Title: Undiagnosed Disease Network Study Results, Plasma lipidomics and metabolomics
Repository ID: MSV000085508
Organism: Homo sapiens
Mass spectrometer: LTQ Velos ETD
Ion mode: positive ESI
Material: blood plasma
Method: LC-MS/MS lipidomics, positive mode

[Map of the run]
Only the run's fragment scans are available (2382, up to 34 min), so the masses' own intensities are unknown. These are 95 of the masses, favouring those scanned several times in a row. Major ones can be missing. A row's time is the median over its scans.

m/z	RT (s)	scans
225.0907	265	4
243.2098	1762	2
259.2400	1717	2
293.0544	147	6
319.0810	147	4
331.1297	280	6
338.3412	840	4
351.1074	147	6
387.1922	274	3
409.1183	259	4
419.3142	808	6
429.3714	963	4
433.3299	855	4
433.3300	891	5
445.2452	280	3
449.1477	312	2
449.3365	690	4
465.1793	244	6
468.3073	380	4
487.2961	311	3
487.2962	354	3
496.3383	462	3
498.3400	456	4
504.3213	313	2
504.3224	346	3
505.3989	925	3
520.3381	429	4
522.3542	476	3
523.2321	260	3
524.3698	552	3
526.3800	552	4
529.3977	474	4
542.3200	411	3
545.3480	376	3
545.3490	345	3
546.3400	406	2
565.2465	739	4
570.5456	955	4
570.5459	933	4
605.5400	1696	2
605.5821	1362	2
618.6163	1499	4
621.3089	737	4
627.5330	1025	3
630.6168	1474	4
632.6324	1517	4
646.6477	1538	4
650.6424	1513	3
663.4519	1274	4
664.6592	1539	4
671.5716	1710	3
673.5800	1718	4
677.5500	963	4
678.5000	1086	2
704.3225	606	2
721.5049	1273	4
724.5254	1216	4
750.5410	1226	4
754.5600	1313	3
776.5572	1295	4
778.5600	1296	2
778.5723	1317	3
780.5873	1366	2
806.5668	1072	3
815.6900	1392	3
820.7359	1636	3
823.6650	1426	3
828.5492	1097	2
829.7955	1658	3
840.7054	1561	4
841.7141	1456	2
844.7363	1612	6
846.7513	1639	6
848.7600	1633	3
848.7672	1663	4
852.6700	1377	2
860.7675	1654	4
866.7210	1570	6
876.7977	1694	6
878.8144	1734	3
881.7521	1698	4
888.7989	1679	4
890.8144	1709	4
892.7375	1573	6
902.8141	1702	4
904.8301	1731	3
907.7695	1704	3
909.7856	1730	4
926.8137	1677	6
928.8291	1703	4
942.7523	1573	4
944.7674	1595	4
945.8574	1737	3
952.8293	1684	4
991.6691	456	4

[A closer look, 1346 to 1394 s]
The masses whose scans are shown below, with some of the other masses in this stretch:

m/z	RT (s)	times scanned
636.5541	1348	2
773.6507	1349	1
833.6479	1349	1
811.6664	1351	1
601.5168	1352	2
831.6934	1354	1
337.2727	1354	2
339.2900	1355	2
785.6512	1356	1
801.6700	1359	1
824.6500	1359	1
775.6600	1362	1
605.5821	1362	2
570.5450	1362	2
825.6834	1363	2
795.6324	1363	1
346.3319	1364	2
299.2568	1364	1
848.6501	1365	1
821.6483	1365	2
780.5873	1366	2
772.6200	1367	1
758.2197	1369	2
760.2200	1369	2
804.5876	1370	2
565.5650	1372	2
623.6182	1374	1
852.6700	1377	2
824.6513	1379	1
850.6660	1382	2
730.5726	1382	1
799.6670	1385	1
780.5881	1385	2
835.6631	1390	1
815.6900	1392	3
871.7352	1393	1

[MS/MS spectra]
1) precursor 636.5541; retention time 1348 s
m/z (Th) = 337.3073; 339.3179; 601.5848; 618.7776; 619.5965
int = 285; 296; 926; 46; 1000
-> Reads as inorganic or metal-containing ion. Confidence 0.80.

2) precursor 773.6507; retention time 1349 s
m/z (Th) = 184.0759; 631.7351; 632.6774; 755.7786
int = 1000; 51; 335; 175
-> Likely the lipid SM 39:1;O2 (C44H89N2O6P, [M+H]+). This scan alone may not settle the call. Confidence 0.86.
Peak formulas, by exact mass:
- 184.0759 C12H10NO+

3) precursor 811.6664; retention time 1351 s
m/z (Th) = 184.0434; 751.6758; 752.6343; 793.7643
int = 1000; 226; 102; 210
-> Tentatively the lipid SM 42:3;O2 (C47H91N2O6P, [M+H]+). This scan alone may not settle the call. Confidence 0.62.

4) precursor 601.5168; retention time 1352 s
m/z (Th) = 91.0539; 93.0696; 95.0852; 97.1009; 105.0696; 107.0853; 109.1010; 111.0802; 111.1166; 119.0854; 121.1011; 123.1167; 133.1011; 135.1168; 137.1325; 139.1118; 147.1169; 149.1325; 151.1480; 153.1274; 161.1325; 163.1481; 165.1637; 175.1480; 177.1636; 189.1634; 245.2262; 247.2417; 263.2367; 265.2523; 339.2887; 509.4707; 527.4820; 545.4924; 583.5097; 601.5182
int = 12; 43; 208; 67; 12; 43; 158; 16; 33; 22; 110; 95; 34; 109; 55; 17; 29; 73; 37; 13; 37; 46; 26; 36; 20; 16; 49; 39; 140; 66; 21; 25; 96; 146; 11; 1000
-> Best ion formula, uncertain: C39H69O4+. Confidence 0.85.
Peak formulas, by exact mass:
- 601.5182 precursor
- 583.5097 C39H67O3+
- 545.4924 C36H65O3+
- 527.4820 C36H63O2+
- 509.4707 C36H61O+
- 339.2887 C21H39O3+
- 265.2523 C18H33O+
- 263.2367 C18H31O+
- 247.2417 C18H31+
- 245.2262 C18H29+
- 189.1634 C14H21+
- 177.1636 C13H21+
- 175.1480 C13H19+
- 165.1637 C12H21+
- 163.1481 C12H19+
- 161.1325 C12H17+
- 153.1274 C10H17O+
- 151.1480 C11H19+
- 149.1325 C11H17+
- 147.1169 C11H15+
- 139.1118 C9H15O+
- 137.1325 C10H17+
- 135.1168 C10H15+
- 133.1011 C10H13+
- 123.1167 C9H15+
- 121.1011 C9H13+
- 119.0854 C9H11+
- 111.1166 C8H15+
- 111.0802 C7H11O+
- 109.1010 C8H13+
- 107.0853 C8H11+
- 105.0696 C8H9+
- 97.1009 C7H13+
- 95.0852 C7H11+
- 93.0696 C7H9+
- 91.0539 C7H7+

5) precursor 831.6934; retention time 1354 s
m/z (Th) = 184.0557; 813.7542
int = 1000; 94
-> Best ion formula, uncertain: C47H96N2O7P+. This scan alone may not settle the call. Much of the strong signal is not assigned to this ion.

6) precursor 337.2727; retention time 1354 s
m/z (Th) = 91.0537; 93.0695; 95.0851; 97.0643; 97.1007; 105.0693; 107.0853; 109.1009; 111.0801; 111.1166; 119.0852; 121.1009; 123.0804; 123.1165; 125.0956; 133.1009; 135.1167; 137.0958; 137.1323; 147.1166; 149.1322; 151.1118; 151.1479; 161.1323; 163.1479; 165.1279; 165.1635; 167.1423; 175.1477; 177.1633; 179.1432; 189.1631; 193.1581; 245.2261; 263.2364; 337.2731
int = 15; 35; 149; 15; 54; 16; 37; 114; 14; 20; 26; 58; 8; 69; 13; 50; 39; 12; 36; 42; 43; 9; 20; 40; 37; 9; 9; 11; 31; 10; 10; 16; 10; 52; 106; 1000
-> Tentatively the lipid MG 18:2 (C21H38O4, [M+H-H2O]+). Confidence 0.65.
Peak formulas, by exact mass:
- 337.2731 precursor
- 263.2364 C18H31O+
- 245.2261 C18H29+
- 193.1581 C13H21O+
- 189.1631 C14H21+
- 179.1432 C12H19O+
- 177.1633 C13H21+
- 175.1477 C13H19+
- 167.1423 C11H19O+
- 165.1635 C12H21+
- 165.1279 C11H17O+
- 163.1479 C12H19+
- 161.1323 C12H17+
- 151.1479 C11H19+
- 151.1118 C10H15O+
- 149.1322 C11H17+
- 147.1166 C11H15+
- 137.1323 C10H17+
- 137.0958 C9H13O+
- 135.1167 C10H15+
- 133.1009 C10H13+
- 125.0956 C8H13O+
- 123.1165 C9H15+
- 123.0804 C8H11O+
- 121.1009 C9H13+
- 119.0852 C9H11+
- 111.1166 C8H15+
- 111.0801 C7H11O+
- 109.1009 C8H13+
- 107.0853 C8H11+
- 105.0693 C8H9+
- 97.1007 C7H13+
- 97.0643 C6H9O+
- 95.0851 C7H11+
- 93.0695 C7H9+
- 91.0537 C7H7+

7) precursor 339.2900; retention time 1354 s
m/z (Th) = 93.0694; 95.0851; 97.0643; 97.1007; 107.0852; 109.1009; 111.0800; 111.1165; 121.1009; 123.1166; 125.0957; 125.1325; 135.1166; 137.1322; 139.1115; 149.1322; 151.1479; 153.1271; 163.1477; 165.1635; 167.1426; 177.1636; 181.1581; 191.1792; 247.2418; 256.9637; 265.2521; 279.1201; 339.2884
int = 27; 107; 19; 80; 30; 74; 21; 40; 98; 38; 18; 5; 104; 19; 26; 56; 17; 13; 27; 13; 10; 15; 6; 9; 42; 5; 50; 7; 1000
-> Likely formula C21H40O4 ([M+H-H2O]+, ion C21H39O3+). Confidence 0.84.
Peak formulas, by exact mass:
- 339.2884 precursor
- 265.2521 C18H33O+
- 247.2418 C18H31+
- 191.1792 C14H23+
- 181.1581 C12H21O+
- 177.1636 C13H21+
- 167.1426 C11H19O+
- 165.1635 C12H21+
- 163.1477 C12H19+
- 153.1271 C10H17O+
- 151.1479 C11H19+
- 149.1322 C11H17+
- 139.1115 C9H15O+
- 137.1322 C10H17+
- 135.1166 C10H15+
- 125.1325 C9H17+
- 125.0957 C8H13O+
- 123.1166 C9H15+
- 121.1009 C9H13+
- 111.1165 C8H15+
- 111.0800 C7H11O+
- 109.1009 C8H13+
- 107.0852 C8H11+
- 97.1007 C7H13+
- 97.0643 C6H9O+
- 95.0851 C7H11+
- 93.0694 C7H9+

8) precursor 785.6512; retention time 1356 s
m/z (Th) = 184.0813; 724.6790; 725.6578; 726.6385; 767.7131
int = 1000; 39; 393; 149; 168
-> Best ion formula, uncertain: C45H90N2O6P+.

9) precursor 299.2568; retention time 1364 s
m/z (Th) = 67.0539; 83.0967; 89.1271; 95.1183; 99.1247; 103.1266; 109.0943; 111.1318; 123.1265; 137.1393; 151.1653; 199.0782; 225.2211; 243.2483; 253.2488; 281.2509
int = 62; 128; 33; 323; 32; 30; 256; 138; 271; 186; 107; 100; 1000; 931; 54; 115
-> Likely formula C18H34O3 ([M+H]+, ion C18H35O3+).

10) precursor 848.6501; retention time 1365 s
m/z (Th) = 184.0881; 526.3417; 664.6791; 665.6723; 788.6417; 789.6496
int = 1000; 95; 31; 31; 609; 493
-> Likely formula C50H90NO7P ([M+H]+, ion C50H91NO7P+). This scan alone may not settle the call. Confidence 0.75.
Peak formulas, by exact mass:
- 789.6496 C49H90O5P+
- 788.6417 C49H89O5P+•

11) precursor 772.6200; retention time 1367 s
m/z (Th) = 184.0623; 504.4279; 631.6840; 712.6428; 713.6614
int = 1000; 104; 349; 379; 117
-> Best ion formula, uncertain: C44H87NO7P+. This scan alone may not settle the call. Much of the strong signal is not assigned to this ion.

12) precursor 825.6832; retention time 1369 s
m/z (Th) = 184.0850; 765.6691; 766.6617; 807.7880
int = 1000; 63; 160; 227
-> Tentatively the lipid SM 43:3;O2 (C48H93N2O6P, [M+H]+). This scan alone may not settle the call. Confidence 0.66.

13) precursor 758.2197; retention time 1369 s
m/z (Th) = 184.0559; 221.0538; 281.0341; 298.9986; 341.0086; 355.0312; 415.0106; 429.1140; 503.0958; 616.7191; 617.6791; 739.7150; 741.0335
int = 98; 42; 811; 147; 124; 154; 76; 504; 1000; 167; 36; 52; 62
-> Reads as siloxane background ion. This scan alone may not settle the call. Confidence 0.93.

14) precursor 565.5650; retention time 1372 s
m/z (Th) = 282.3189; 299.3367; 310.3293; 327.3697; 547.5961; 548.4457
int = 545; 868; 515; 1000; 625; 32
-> The ion is C36H73N2O2+. This scan alone may not settle the call. Much of the strong signal is not assigned to this ion.

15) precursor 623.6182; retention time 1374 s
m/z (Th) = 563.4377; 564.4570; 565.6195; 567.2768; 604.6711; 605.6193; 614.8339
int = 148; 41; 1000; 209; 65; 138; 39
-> Reads as inorganic or metal-containing ion. This scan alone may not settle the call. Confidence 0.78.

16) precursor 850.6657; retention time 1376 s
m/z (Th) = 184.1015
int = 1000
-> Likely the lipid PC 42:3 (C50H94NO8P, [M+H-H2O]+). Confidence 0.77.

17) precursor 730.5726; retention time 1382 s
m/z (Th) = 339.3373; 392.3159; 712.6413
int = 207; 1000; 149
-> The ion is C41H81NO7P+. This scan alone may not settle the call. Confidence 0.97.
Peak formulas, by exact mass:
- 392.3159 C24H42NO3+

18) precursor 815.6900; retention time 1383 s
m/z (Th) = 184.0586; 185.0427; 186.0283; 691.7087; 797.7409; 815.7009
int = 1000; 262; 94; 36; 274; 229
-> Best ion formula, uncertain: C47H94N2O6P+. The selected precursor is its M+2 isotope peak.

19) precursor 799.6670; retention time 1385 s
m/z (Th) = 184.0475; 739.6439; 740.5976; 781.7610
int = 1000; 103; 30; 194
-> Best ion formula, uncertain: C46H92N2O6P+. This scan alone may not settle the call.

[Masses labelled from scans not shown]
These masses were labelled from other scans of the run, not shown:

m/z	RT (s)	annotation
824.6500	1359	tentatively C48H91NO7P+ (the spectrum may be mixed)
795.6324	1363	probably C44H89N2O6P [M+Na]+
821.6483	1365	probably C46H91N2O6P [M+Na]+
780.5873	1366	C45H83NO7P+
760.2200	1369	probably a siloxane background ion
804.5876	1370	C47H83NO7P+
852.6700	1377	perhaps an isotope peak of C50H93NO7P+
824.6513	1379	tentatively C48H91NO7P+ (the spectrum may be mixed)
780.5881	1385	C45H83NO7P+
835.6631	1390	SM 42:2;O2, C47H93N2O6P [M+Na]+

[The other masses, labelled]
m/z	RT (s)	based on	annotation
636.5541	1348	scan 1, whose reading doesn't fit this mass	no label
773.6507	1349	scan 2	likely SM 39:1;O2, C44H89N2O6P [M+H]+
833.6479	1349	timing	probably [M+Na]+ of the molecule that gives 811.6664 (tentatively SM 42:3;O2)
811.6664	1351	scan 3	tentatively SM 42:3;O2, C47H91N2O6P [M+H]+
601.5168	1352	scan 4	tentatively C39H69O4+
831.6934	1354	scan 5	tentatively C47H96N2O7P+ (the spectrum may be mixed)
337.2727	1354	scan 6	tentatively MG 18:2, C21H38O4 [M+H-H2O]+
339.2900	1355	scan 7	probably C21H40O4 [M+H-H2O]+
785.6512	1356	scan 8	tentatively C45H90N2O6P+
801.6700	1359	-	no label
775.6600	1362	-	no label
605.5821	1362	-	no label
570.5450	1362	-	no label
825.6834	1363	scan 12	tentatively SM 43:3;O2, C48H93N2O6P [M+H]+
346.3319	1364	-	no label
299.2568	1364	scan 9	probably C18H34O3 [M+H]+
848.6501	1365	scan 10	probably C50H90NO7P [M+H]+
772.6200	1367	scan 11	tentatively C44H87NO7P+ (the spectrum may be mixed)
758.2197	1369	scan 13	probably a siloxane background ion
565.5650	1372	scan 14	probably C36H73N2O2+ (the spectrum may be mixed)
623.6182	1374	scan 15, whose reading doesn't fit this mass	no label
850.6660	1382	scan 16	likely PC 42:3, C50H94NO8P [M+H-H2O]+
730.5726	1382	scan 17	probably C41H81NO7P+
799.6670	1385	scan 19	tentatively C46H92N2O6P+
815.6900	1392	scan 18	perhaps an isotope peak of C47H94N2O6P+
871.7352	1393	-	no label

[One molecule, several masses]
- At 1351 s, 2 masses probably come from one molecule, tentatively SM 42:3;O2 (C47H91N2O6P): 811.6664 [M+H]+ and 833.6479 [M+Na]+.